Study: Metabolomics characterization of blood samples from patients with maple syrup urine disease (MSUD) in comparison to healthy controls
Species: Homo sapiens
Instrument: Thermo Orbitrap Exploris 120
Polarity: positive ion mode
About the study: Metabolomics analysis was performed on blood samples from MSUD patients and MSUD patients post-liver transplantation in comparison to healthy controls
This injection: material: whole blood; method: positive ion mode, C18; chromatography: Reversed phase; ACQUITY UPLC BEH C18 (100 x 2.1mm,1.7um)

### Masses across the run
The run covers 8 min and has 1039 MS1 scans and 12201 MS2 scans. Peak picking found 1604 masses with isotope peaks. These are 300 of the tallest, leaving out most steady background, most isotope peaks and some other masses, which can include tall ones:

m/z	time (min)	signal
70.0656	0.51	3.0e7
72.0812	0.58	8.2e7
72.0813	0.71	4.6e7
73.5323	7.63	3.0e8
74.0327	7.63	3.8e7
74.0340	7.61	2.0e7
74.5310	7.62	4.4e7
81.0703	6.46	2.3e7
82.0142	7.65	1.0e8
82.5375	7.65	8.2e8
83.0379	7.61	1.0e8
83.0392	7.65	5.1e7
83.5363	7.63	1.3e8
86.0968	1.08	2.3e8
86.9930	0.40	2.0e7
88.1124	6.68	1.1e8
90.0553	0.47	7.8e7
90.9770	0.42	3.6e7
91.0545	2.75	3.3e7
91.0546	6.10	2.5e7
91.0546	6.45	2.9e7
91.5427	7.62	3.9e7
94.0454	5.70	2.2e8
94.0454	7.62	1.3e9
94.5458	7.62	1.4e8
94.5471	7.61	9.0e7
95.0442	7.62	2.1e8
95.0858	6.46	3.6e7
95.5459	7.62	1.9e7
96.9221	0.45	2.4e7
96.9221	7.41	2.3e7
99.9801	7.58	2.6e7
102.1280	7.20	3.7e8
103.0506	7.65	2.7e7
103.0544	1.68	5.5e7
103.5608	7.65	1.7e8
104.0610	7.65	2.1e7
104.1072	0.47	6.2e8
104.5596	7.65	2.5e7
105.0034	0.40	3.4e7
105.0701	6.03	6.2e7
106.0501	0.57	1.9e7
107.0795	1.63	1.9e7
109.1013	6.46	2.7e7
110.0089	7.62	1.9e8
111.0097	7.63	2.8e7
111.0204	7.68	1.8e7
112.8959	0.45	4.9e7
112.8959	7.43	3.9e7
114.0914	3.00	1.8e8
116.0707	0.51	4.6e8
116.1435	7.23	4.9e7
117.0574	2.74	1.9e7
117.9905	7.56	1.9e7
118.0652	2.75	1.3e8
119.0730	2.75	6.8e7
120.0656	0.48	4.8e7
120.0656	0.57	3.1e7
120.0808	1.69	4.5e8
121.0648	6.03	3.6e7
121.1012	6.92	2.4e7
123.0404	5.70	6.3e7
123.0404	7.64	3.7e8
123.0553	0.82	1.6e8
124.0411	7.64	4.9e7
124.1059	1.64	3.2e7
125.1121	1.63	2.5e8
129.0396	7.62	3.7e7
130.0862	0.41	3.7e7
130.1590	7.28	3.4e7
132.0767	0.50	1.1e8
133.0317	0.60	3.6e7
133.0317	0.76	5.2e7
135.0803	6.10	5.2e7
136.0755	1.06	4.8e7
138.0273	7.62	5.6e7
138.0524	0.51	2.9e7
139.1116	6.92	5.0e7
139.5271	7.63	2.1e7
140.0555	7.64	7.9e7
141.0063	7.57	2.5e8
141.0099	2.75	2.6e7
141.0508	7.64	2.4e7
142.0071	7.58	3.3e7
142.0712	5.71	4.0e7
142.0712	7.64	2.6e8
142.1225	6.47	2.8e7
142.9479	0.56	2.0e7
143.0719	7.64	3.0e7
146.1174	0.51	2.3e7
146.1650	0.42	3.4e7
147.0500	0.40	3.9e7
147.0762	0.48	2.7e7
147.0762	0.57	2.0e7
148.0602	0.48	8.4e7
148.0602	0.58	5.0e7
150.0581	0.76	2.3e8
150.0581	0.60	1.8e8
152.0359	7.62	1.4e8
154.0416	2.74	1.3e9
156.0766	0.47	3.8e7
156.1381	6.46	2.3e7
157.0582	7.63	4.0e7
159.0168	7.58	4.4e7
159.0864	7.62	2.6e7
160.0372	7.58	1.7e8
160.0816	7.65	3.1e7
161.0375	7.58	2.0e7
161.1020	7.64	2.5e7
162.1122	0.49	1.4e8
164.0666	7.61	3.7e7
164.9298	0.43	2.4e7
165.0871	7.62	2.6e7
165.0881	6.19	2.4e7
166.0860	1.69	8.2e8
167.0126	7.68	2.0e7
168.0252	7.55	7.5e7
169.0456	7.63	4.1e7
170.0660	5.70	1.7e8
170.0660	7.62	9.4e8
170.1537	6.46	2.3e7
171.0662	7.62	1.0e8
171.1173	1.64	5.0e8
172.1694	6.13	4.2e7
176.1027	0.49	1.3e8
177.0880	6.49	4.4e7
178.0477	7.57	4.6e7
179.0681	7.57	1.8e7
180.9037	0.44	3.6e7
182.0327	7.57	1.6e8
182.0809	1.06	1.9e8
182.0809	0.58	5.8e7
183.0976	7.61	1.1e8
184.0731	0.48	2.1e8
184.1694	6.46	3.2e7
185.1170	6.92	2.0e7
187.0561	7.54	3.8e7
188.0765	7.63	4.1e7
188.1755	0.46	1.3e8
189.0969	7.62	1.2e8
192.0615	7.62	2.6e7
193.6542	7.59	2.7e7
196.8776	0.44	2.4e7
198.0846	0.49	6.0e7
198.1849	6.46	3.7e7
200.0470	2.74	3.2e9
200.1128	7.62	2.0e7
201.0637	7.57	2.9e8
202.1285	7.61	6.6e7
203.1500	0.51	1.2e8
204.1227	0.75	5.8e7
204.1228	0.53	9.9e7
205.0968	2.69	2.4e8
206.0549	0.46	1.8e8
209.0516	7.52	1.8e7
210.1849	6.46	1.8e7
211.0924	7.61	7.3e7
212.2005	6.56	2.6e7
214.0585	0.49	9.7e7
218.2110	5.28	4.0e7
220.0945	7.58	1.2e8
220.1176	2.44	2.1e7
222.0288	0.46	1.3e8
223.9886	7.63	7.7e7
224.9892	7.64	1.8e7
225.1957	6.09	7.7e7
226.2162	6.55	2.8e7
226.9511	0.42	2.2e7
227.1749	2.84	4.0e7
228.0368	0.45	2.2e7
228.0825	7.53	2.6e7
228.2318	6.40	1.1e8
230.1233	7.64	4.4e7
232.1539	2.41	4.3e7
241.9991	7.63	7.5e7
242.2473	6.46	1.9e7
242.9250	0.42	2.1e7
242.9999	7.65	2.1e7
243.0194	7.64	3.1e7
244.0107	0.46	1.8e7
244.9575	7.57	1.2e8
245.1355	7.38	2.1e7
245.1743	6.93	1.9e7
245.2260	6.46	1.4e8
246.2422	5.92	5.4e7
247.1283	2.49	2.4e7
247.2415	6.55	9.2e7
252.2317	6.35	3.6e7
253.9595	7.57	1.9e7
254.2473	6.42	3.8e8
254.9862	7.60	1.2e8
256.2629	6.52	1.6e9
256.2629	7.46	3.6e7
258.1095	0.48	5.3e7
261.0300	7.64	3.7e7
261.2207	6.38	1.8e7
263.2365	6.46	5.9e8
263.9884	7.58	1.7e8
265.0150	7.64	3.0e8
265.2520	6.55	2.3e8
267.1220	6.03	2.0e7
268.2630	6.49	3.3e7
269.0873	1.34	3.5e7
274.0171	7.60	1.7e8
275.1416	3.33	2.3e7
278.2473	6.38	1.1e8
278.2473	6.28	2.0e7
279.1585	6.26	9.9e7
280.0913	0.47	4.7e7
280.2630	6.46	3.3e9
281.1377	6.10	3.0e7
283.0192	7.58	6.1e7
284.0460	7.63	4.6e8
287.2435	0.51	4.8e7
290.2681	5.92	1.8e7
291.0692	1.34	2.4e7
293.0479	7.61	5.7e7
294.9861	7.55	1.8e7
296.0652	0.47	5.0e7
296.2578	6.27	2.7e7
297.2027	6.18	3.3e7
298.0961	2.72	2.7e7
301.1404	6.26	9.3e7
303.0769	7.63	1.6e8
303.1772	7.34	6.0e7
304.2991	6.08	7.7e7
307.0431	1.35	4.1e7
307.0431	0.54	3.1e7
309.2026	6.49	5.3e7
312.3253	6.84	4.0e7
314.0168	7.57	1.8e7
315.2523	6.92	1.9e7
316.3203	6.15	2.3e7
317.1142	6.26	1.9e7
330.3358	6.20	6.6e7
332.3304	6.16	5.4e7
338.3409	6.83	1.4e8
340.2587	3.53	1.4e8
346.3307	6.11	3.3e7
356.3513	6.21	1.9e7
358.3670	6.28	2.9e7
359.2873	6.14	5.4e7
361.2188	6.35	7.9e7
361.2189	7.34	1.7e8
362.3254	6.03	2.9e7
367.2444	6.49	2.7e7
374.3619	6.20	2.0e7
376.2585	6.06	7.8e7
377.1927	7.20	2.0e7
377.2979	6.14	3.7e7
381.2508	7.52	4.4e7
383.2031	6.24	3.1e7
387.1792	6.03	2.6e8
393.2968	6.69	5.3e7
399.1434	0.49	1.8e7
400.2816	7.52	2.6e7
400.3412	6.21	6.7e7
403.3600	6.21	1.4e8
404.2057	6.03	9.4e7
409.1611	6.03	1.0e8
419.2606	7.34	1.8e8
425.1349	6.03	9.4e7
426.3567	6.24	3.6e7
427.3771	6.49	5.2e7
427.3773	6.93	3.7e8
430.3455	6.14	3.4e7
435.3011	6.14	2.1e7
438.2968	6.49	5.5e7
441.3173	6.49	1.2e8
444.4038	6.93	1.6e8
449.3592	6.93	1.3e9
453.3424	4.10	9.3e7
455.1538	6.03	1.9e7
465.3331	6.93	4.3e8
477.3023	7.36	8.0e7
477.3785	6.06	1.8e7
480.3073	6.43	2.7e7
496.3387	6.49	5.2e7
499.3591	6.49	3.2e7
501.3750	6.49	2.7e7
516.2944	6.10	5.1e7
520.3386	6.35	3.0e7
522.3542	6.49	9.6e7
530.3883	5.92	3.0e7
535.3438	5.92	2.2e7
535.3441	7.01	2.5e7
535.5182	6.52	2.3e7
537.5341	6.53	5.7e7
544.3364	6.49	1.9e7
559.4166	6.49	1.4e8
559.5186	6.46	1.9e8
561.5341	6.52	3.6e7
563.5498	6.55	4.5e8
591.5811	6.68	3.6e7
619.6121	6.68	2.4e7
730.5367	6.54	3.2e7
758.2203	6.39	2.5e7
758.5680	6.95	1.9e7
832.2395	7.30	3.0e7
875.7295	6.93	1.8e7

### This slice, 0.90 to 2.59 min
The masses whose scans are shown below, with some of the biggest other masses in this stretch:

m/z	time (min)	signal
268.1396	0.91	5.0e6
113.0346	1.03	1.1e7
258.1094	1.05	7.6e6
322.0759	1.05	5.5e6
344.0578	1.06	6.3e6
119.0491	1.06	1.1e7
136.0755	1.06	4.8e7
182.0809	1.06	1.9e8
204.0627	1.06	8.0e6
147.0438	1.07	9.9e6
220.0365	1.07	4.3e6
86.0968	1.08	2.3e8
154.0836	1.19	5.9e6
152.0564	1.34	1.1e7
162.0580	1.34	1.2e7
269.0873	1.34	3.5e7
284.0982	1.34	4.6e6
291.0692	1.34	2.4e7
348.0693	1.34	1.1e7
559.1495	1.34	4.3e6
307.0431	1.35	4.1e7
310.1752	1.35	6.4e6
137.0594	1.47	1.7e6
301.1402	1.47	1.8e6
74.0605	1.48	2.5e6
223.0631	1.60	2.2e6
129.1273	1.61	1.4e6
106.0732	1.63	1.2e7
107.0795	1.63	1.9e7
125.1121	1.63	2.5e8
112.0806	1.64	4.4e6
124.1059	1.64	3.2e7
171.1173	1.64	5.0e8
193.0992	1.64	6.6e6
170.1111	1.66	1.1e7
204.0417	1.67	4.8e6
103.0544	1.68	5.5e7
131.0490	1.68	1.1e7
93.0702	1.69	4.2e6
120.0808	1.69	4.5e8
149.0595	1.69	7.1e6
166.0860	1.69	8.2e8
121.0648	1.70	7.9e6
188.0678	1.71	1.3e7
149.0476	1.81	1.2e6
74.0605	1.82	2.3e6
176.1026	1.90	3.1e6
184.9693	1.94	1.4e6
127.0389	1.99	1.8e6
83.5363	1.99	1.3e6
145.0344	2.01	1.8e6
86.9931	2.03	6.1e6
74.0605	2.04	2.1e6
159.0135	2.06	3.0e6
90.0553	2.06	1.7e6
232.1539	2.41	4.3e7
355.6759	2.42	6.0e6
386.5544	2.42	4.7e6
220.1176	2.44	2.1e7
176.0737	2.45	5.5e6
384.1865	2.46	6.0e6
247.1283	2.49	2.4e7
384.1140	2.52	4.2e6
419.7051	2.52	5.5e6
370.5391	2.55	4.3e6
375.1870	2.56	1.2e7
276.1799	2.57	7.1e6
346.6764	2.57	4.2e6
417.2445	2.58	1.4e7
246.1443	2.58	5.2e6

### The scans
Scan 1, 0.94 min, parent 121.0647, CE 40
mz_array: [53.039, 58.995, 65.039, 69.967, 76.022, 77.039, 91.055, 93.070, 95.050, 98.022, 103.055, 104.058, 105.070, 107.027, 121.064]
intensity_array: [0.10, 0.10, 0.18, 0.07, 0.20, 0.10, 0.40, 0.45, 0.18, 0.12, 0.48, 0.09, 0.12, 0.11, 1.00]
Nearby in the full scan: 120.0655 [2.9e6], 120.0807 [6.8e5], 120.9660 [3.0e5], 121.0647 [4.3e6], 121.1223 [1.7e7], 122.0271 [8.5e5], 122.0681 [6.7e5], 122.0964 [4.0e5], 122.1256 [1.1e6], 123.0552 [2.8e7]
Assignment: Ion formula C8H9O+; adduct and structure open. Confidence 1.00.
Fragment ions: 121.064 = C8H9O+ (precursor); 103.055 = C8H7+ (H2O lost); 95.050 = C6H7O+ (C2H2 lost); 93.070 = C7H9+ (CO lost); 91.055 = C7H7+ (CH2O lost); 77.039 = C6H5+ (C2H4O lost); 65.039 = C5H5+ (C3H4O lost); 53.039 = C4H5+ (C4H4O lost)

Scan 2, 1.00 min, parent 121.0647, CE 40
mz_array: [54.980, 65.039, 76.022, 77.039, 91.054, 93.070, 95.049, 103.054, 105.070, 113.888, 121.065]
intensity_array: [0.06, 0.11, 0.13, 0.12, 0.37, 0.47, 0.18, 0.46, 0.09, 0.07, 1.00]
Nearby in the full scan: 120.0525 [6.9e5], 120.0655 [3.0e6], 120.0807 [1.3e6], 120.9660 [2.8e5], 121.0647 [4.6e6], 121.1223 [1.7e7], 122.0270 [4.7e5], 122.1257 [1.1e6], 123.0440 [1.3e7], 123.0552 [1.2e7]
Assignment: Ion formula C8H9O+; adduct and structure open. Confidence 1.00.
Fragment ions: 121.065 = C8H9O+ (precursor); 103.054 = C8H7+ (H2O lost); 95.049 = C6H7O+ (C2H2 lost); 93.070 = C7H9+ (CO lost); 91.054 = C7H7+ (CH2O lost); 77.039 = C6H5+ (C2H4O lost); 65.039 = C5H5+ (C3H4O lost)

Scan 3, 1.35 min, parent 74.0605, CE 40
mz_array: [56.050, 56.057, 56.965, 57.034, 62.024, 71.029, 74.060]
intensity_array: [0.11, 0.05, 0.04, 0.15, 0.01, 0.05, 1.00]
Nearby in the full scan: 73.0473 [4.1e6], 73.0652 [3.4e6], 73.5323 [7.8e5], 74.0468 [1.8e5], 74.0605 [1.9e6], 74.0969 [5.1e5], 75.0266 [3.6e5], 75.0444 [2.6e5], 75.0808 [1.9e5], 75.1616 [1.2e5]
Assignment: C3H8NO+; most likely C3H7NO as [M+H]+. No structure assigned. Confidence 0.75.
Fragment ions: 74.060 = C3H8NO+ (precursor); 57.034 = C3H5O+ (NH3 lost); 56.050 = C3H6N+ (H2O lost)
Possible structures for C3H7NO [M+H]+ (probability): Propanamide, CCC(N)=O, p=0.32; Aminoacetone, CC(=O)CN, p=0.12; N-Methylacetamide, CNC(C)=O, p=0.09; Acetone oxime, CC(C)=NO, p=0.06; 3-Aminopropanal, NCCC=O, p=0.04; something else, p=0.37

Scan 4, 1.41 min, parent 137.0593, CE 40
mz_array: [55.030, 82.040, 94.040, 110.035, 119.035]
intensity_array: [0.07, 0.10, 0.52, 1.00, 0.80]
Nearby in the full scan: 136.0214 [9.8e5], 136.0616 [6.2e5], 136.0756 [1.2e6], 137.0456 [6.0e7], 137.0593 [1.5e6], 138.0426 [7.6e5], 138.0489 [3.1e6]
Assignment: C8H9O2+; most likely C8H8O2 as [M+H]+. No structure assigned. The spectrum may be mixed.

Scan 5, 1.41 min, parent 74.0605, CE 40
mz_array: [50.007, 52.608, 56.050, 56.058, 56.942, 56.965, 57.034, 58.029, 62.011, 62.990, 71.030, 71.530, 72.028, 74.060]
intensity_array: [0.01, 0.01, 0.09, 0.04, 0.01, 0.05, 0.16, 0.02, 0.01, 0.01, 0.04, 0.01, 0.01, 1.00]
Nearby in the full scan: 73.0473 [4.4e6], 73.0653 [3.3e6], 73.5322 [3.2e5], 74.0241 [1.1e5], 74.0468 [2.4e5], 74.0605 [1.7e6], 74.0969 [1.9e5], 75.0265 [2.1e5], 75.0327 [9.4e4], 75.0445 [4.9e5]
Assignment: C3H8NO+; most likely C3H7NO as [M+H]+. No structure assigned. Confidence 0.74.
Fragment ions: 74.060 = C3H8NO+ (precursor); 58.029 = C2H4NO+ (CH4 lost); 57.034 = C3H5O+ (NH3 lost); 56.050 = C3H6N+ (H2O lost)
Possible structures for C3H7NO [M+H]+ (probability): Propanamide, CCC(N)=O, p=0.32; Aminoacetone, CC(=O)CN, p=0.12; N-Methylacetamide, CNC(C)=O, p=0.09; Acetone oxime, CC(C)=NO, p=0.06; 3-Aminopropanal, NCCC=O, p=0.04; something else, p=0.37

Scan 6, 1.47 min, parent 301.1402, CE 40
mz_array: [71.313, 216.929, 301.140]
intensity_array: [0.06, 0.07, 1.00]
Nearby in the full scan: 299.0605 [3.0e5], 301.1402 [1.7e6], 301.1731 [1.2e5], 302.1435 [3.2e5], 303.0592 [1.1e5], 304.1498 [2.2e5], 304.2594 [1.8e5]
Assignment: Ion formula C16H22NaO4+; adduct and structure open. This ion alone may not settle the call.

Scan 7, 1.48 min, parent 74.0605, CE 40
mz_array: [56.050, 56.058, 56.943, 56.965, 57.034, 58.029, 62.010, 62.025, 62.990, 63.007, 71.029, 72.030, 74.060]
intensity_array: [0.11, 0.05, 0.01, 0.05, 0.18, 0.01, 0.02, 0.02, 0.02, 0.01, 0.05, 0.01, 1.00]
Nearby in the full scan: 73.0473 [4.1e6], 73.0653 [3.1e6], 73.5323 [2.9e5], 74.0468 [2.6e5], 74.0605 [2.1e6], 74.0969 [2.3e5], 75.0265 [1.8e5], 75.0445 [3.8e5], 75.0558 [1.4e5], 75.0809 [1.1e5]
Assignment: C3H8NO+; most likely C3H7NO as [M+H]+. No structure assigned. Confidence 0.75.
Fragment ions: 74.060 = C3H8NO+ (precursor); 58.029 = C2H4NO+ (CH4 lost); 57.034 = C3H5O+ (NH3 lost); 56.050 = C3H6N+ (H2O lost)
Possible structures for C3H7NO [M+H]+ (probability): Propanamide, CCC(N)=O, p=0.32; Aminoacetone, CC(=O)CN, p=0.12; N-Methylacetamide, CNC(C)=O, p=0.09; Acetone oxime, CC(C)=NO, p=0.06; 3-Aminopropanal, NCCC=O, p=0.04; something else, p=0.37

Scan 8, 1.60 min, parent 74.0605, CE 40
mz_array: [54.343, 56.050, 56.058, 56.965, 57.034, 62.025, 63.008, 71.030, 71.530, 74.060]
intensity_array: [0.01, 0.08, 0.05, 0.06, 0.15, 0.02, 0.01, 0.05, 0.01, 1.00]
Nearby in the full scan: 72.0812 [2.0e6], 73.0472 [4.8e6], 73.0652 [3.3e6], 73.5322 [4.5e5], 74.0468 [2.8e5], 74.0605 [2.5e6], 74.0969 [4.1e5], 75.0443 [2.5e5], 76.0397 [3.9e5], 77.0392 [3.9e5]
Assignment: C3H8NO+; most likely C3H7NO as [M+H]+. No structure assigned. Confidence 0.75.
Fragment ions: 74.060 = C3H8NO+ (precursor); 57.034 = C3H5O+ (NH3 lost); 56.050 = C3H6N+ (H2O lost)
Possible structures for C3H7NO [M+H]+ (probability): Propanamide, CCC(N)=O, p=0.32; Aminoacetone, CC(=O)CN, p=0.12; N-Methylacetamide, CNC(C)=O, p=0.09; Acetone oxime, CC(C)=NO, p=0.06; 3-Aminopropanal, NCCC=O, p=0.04; something else, p=0.37

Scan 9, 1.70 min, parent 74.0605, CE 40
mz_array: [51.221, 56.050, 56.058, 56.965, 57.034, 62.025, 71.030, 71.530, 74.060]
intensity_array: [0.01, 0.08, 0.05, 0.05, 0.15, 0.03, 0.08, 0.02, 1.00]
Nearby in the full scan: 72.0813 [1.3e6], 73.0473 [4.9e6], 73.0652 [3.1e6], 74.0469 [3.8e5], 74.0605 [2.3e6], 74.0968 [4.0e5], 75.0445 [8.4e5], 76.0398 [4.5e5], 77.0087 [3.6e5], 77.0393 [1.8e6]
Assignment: C3H8NO+; most likely C3H7NO as [M+H]+. No structure assigned.

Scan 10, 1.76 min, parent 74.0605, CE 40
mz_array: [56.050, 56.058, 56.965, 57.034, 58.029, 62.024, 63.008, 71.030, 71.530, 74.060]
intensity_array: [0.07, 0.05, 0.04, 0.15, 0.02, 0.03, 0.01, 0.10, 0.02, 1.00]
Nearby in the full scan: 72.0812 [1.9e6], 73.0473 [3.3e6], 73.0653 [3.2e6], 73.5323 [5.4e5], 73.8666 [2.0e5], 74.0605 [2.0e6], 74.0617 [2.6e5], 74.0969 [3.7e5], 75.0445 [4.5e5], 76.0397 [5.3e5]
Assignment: C3H8NO+; most likely C3H7NO as [M+H]+. No structure assigned. Confidence 0.75.
Fragment ions: 74.060 = C3H8NO+ (precursor); 58.029 = C2H4NO+ (CH4 lost); 57.034 = C3H5O+ (NH3 lost); 56.050 = C3H6N+ (H2O lost)
Possible structures for C3H7NO [M+H]+ (probability): Propanamide, CCC(N)=O, p=0.32; Aminoacetone, CC(=O)CN, p=0.12; N-Methylacetamide, CNC(C)=O, p=0.09; Acetone oxime, CC(C)=NO, p=0.06; 3-Aminopropanal, NCCC=O, p=0.04; something else, p=0.37

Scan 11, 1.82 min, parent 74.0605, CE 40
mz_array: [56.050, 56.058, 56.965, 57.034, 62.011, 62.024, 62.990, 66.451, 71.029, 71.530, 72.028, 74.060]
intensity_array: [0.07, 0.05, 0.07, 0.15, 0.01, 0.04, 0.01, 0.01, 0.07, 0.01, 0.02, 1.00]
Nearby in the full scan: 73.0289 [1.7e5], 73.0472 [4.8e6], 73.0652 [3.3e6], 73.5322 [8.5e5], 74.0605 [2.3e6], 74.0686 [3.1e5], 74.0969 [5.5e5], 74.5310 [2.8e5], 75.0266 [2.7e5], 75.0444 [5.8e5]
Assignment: C3H8NO+; most likely C3H7NO as [M+H]+. No structure assigned.

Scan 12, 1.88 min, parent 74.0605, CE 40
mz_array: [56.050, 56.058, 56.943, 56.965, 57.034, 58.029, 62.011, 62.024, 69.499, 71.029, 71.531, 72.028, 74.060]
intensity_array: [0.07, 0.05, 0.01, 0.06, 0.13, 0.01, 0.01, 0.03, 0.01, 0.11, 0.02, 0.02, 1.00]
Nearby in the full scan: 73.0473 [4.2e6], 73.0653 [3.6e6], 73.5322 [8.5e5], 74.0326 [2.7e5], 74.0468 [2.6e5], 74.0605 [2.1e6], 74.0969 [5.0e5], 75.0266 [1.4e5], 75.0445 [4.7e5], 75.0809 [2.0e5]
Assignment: C3H8NO+; most likely C3H7NO as [M+H]+. No structure assigned. The spectrum may be mixed.

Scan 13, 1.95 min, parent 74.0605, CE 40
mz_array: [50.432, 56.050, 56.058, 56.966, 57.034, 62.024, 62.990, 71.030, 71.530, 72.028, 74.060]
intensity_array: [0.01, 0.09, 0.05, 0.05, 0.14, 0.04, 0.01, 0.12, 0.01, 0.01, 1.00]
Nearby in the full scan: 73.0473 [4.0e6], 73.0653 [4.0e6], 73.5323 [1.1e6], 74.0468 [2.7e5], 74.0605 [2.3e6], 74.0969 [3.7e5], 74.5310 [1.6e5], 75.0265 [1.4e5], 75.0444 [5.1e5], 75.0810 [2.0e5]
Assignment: C3H8NO+; most likely C3H7NO as [M+H]+. No structure assigned.

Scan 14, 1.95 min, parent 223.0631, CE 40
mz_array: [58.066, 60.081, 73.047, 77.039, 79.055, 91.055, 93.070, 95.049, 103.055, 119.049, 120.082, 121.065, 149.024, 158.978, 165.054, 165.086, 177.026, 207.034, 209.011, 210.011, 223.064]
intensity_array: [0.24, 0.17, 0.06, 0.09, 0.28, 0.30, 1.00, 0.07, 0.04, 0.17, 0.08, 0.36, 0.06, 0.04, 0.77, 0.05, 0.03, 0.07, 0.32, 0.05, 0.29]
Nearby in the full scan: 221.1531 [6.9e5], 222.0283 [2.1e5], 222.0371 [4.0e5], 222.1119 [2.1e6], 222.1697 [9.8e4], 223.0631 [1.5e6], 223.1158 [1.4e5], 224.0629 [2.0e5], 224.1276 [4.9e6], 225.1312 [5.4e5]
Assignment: By mass alone: 121.065 C8H9O+, 95.049 C6H7O+, 93.070 C7H9+, 91.055 C7H7+, 79.055 C6H7+, 77.039 C6H5+, 58.066 C3H8N+.

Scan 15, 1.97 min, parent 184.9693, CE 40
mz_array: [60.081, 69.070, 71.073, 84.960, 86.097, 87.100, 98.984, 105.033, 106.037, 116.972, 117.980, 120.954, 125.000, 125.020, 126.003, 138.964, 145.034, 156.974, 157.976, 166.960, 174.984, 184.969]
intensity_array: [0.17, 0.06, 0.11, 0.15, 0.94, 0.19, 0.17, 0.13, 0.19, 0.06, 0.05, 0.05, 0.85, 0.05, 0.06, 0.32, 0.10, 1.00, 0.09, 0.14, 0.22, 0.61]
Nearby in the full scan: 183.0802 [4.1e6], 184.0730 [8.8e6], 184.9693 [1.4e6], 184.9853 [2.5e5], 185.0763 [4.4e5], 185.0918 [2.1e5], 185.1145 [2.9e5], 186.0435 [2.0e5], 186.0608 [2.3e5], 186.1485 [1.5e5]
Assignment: Precursor loses H2O to 166.960, CO to 156.974, CH2O2 to 138.964.

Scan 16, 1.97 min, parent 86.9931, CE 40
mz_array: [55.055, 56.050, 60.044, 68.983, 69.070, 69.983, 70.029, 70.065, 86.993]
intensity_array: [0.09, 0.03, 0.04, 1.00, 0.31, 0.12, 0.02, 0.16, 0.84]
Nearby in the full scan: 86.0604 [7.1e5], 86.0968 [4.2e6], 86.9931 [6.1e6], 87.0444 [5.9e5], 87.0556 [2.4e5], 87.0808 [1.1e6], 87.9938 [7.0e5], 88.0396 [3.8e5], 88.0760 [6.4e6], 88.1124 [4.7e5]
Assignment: Precursor loses H2O to 68.983.

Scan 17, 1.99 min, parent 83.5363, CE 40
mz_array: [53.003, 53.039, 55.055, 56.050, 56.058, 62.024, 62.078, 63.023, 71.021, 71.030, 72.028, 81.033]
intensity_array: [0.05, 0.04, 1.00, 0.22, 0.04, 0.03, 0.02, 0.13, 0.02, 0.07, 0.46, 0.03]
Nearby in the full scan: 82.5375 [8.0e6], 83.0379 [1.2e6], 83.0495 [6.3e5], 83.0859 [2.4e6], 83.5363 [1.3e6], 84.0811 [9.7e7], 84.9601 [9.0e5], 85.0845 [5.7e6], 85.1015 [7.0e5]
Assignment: No annotation. The spectrum may be mixed.

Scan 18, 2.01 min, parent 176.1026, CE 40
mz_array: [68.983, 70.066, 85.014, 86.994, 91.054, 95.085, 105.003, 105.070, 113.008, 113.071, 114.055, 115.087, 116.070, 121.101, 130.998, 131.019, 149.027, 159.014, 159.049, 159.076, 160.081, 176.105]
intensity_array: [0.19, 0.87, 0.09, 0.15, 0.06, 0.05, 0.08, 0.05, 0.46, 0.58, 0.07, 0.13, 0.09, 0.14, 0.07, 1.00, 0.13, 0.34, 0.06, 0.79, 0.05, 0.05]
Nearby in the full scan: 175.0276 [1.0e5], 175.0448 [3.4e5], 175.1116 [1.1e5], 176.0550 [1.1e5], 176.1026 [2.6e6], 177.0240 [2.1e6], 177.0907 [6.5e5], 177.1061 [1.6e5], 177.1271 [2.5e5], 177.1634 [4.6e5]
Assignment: [M+H]+ of C6H13N3O3: Citrulline, NC(=O)NCCCC(N)C(=O)O. Some main peaks are unassigned, so the spectrum may be mixed.

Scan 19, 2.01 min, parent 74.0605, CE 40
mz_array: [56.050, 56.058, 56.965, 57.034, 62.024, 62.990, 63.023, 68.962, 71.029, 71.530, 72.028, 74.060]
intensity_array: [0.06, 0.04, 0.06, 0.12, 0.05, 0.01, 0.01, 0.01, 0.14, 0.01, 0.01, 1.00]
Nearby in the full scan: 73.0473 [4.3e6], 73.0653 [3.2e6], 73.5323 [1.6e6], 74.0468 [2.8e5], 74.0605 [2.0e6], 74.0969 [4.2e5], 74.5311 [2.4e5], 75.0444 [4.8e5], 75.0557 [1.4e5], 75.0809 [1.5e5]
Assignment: C3H8NO+; most likely C3H7NO as [M+H]+. No structure assigned. The spectrum may be mixed.

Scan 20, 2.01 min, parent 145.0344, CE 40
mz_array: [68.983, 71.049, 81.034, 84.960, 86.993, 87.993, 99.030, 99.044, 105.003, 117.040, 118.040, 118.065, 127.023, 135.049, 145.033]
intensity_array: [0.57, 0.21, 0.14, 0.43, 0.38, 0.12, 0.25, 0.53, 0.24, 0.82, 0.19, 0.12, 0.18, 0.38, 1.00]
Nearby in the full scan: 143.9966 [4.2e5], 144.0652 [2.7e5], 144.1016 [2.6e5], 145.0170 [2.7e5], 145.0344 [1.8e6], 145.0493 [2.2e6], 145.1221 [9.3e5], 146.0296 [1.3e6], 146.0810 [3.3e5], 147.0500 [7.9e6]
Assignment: Precursor loses CO to 117.040, CH2O2 to 99.030. The spectrum may be mixed.

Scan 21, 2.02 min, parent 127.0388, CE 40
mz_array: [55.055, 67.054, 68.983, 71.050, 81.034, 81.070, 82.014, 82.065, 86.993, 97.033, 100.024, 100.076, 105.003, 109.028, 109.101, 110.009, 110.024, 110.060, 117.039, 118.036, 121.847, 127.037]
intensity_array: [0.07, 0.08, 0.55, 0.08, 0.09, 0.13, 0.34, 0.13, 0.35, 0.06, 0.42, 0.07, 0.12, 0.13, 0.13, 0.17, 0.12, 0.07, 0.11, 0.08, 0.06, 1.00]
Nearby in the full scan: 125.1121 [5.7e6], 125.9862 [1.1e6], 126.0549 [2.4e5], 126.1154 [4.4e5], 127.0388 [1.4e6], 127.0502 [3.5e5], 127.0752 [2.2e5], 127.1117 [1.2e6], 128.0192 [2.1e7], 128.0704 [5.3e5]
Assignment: Likely magnesium adduct ion: MgC8H7+. Confidence 0.51. The spectrum may be mixed.

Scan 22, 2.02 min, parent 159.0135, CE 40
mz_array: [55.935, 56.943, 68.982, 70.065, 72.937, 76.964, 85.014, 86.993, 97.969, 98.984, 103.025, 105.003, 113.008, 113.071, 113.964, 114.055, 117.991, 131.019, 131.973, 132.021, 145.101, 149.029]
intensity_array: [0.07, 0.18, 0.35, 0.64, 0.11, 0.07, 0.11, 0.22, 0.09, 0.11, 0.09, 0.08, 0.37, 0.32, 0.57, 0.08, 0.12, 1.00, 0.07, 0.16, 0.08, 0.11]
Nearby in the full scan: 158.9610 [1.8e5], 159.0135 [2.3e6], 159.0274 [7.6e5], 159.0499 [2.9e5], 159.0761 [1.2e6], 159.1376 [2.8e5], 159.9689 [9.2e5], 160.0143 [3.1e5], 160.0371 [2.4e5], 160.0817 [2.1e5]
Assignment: Precursor loses CO to 131.019, CH2O2 to 113.008. The spectrum may be mixed.

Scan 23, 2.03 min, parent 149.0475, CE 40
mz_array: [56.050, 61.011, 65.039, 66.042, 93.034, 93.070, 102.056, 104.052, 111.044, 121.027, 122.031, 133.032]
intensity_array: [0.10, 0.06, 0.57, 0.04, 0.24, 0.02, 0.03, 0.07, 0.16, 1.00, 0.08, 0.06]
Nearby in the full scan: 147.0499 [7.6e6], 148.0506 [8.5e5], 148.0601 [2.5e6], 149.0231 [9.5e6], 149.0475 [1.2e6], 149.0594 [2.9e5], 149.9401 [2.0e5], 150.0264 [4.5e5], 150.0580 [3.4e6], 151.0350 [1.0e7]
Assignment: By mass alone: 93.034 C6H5O+, 56.050 C3H6N+. The spectrum may be mixed.

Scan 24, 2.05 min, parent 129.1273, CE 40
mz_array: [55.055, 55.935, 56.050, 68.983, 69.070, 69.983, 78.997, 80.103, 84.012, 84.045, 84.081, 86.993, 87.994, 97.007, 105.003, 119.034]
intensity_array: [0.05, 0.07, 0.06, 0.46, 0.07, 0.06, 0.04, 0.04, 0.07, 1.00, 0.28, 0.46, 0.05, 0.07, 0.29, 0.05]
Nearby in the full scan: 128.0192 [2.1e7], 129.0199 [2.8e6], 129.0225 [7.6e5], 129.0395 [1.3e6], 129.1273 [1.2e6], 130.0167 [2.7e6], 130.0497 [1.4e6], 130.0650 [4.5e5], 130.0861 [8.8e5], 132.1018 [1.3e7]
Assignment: By mass alone: 84.081 C5H10N+, 69.070 C5H9+, 56.050 C3H6N+. The spectrum may be mixed.

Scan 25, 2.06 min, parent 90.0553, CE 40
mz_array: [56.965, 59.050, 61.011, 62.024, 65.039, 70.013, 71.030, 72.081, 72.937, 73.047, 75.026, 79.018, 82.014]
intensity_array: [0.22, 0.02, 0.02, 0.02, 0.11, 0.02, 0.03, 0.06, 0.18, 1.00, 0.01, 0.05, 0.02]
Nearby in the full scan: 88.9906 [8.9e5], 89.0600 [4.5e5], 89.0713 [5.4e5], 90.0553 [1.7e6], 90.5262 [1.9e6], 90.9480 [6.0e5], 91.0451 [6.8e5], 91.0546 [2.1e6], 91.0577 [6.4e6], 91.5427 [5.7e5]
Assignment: Likely siloxane background ion. Confidence 0.95. The spectrum may be mixed.

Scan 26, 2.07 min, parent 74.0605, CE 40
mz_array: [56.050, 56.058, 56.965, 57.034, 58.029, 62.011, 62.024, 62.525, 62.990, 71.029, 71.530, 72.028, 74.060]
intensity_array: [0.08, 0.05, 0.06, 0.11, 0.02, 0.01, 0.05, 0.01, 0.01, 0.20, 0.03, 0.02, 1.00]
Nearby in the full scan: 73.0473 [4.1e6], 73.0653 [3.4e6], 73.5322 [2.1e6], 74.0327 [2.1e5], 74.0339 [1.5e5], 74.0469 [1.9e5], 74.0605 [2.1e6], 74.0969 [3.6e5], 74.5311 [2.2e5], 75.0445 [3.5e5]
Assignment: C3H8NO+; most likely C3H7NO as [M+H]+. No structure assigned. The spectrum may be mixed.

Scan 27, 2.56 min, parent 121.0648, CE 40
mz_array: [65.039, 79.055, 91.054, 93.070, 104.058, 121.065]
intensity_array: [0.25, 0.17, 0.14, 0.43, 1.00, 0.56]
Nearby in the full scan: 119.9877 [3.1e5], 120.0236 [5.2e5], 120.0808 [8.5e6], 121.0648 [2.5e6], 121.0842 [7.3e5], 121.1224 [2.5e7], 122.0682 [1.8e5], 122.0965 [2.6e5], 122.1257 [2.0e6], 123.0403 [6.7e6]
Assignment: Ion formula C8H9O+; adduct and structure open. This scan alone may not settle the call. Confidence 0.97. The spectrum may be mixed.
Fragment ions: 121.065 = C8H9O+ (precursor); 93.070 = C7H9+ (CO lost); 91.054 = C7H7+ (CH2O lost); 79.055 = C6H7+ (C2H2O lost); 65.039 = C5H5+ (C3H4O lost)

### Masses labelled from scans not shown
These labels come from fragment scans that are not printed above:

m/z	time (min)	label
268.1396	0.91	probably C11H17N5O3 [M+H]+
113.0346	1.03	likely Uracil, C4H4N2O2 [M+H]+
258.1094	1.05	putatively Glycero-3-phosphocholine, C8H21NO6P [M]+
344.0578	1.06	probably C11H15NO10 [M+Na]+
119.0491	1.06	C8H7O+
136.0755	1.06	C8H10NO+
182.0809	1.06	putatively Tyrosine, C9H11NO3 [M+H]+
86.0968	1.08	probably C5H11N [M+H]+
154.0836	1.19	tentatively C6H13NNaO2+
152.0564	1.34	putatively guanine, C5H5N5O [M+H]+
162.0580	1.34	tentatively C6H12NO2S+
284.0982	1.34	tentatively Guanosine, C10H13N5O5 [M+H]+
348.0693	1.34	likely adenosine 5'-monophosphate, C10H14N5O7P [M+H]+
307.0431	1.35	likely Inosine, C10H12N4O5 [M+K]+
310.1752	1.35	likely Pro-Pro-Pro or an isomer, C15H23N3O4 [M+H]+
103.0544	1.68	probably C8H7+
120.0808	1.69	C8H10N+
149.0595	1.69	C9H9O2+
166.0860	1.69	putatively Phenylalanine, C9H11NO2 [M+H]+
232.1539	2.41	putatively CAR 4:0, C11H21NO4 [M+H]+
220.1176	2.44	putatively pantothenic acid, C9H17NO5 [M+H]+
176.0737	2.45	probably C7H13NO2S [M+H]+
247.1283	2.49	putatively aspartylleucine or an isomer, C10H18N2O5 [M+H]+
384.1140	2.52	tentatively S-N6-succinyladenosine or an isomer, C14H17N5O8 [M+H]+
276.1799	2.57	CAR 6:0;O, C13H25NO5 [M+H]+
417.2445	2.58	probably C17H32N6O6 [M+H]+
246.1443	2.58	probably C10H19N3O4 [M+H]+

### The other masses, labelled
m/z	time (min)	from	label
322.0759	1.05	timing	probably [M+H]+ of the molecule that gives 344.0578 (C11H15NO10)
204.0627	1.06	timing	probably [M+Na]+ of the molecule that gives 182.0809 (putatively Tyrosine)
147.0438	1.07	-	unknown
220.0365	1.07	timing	probably [M+K]+ of the molecule that gives 182.0809 (putatively Tyrosine)
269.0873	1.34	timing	probably [M+H]+ of the molecule that gives 307.0431 (likely Inosine)
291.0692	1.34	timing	probably [M+Na]+ of the molecule that gives 307.0431 (likely Inosine)
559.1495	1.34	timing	probably [2M+Na]+ of the molecule that gives 307.0431 (likely Inosine)
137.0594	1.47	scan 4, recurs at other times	probably C8H8O2 [M+H]+ (the spectrum may be mixed) (perhaps background, or a peak's tail)
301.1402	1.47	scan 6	probably C16H22NaO4+
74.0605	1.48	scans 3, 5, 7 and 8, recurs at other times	probably C3H7NO [M+H]+ (perhaps background, or a peak's tail)
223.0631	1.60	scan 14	unknown
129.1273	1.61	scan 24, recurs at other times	unknown (perhaps background, or a peak's tail)
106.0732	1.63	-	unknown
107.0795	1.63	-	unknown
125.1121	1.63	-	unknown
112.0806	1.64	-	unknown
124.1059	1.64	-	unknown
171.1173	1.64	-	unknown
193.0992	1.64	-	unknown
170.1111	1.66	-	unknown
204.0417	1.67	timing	probably [M+K]+ of the molecule that gives 166.0860 (putatively Phenylalanine)
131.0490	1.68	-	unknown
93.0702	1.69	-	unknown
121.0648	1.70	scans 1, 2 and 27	C8H9O+
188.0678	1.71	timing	probably [M+Na]+ of the molecule that gives 166.0860 (putatively Phenylalanine)
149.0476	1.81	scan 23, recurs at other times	unknown (perhaps background, or a peak's tail)
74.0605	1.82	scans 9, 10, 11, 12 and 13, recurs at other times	probably C3H7NO [M+H]+ (perhaps background, or a peak's tail)
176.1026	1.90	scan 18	likely Citrulline, C6H13N3O3 [M+H]+ (the spectrum may be mixed)
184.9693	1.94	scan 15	unknown
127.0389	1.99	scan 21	probably a magnesium adduct ion
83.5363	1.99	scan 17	unknown
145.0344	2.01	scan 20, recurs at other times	unknown (perhaps background, or a peak's tail)
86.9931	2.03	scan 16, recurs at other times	unknown (perhaps background, or a peak's tail)
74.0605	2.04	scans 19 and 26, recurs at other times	probably C3H7NO [M+H]+ (the spectrum may be mixed) (perhaps background, or a peak's tail)
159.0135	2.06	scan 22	unknown
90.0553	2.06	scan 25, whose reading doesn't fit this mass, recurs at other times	unknown (perhaps background, or a peak's tail)
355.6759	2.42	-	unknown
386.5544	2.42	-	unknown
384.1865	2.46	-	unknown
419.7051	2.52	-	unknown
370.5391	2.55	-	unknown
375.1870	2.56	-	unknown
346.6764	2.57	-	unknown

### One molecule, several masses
- At 1.06 min, 2 masses probably come from one molecule, C11H15NO10: 344.0578 [M+Na]+ and 322.0759 [M+H]+.
- At 1.06 min, 3 masses probably come from one molecule, putatively Tyrosine (C9H11NO3): 182.0809 [M+H]+, 204.0627 [M+Na]+ and 220.0365 [M+K]+.
- At 1.35 min, 4 masses probably come from one molecule, likely Inosine (C10H12N4O5): 307.0431 [M+K]+, 269.0873 [M+H]+, 291.0692 [M+Na]+ and 559.1495 [2M+Na]+.
- At 1.69 min, 3 masses probably come from one molecule, putatively Phenylalanine (C9H11NO2): 166.0860 [M+H]+, 188.0678 [M+Na]+ and 204.0417 [M+K]+.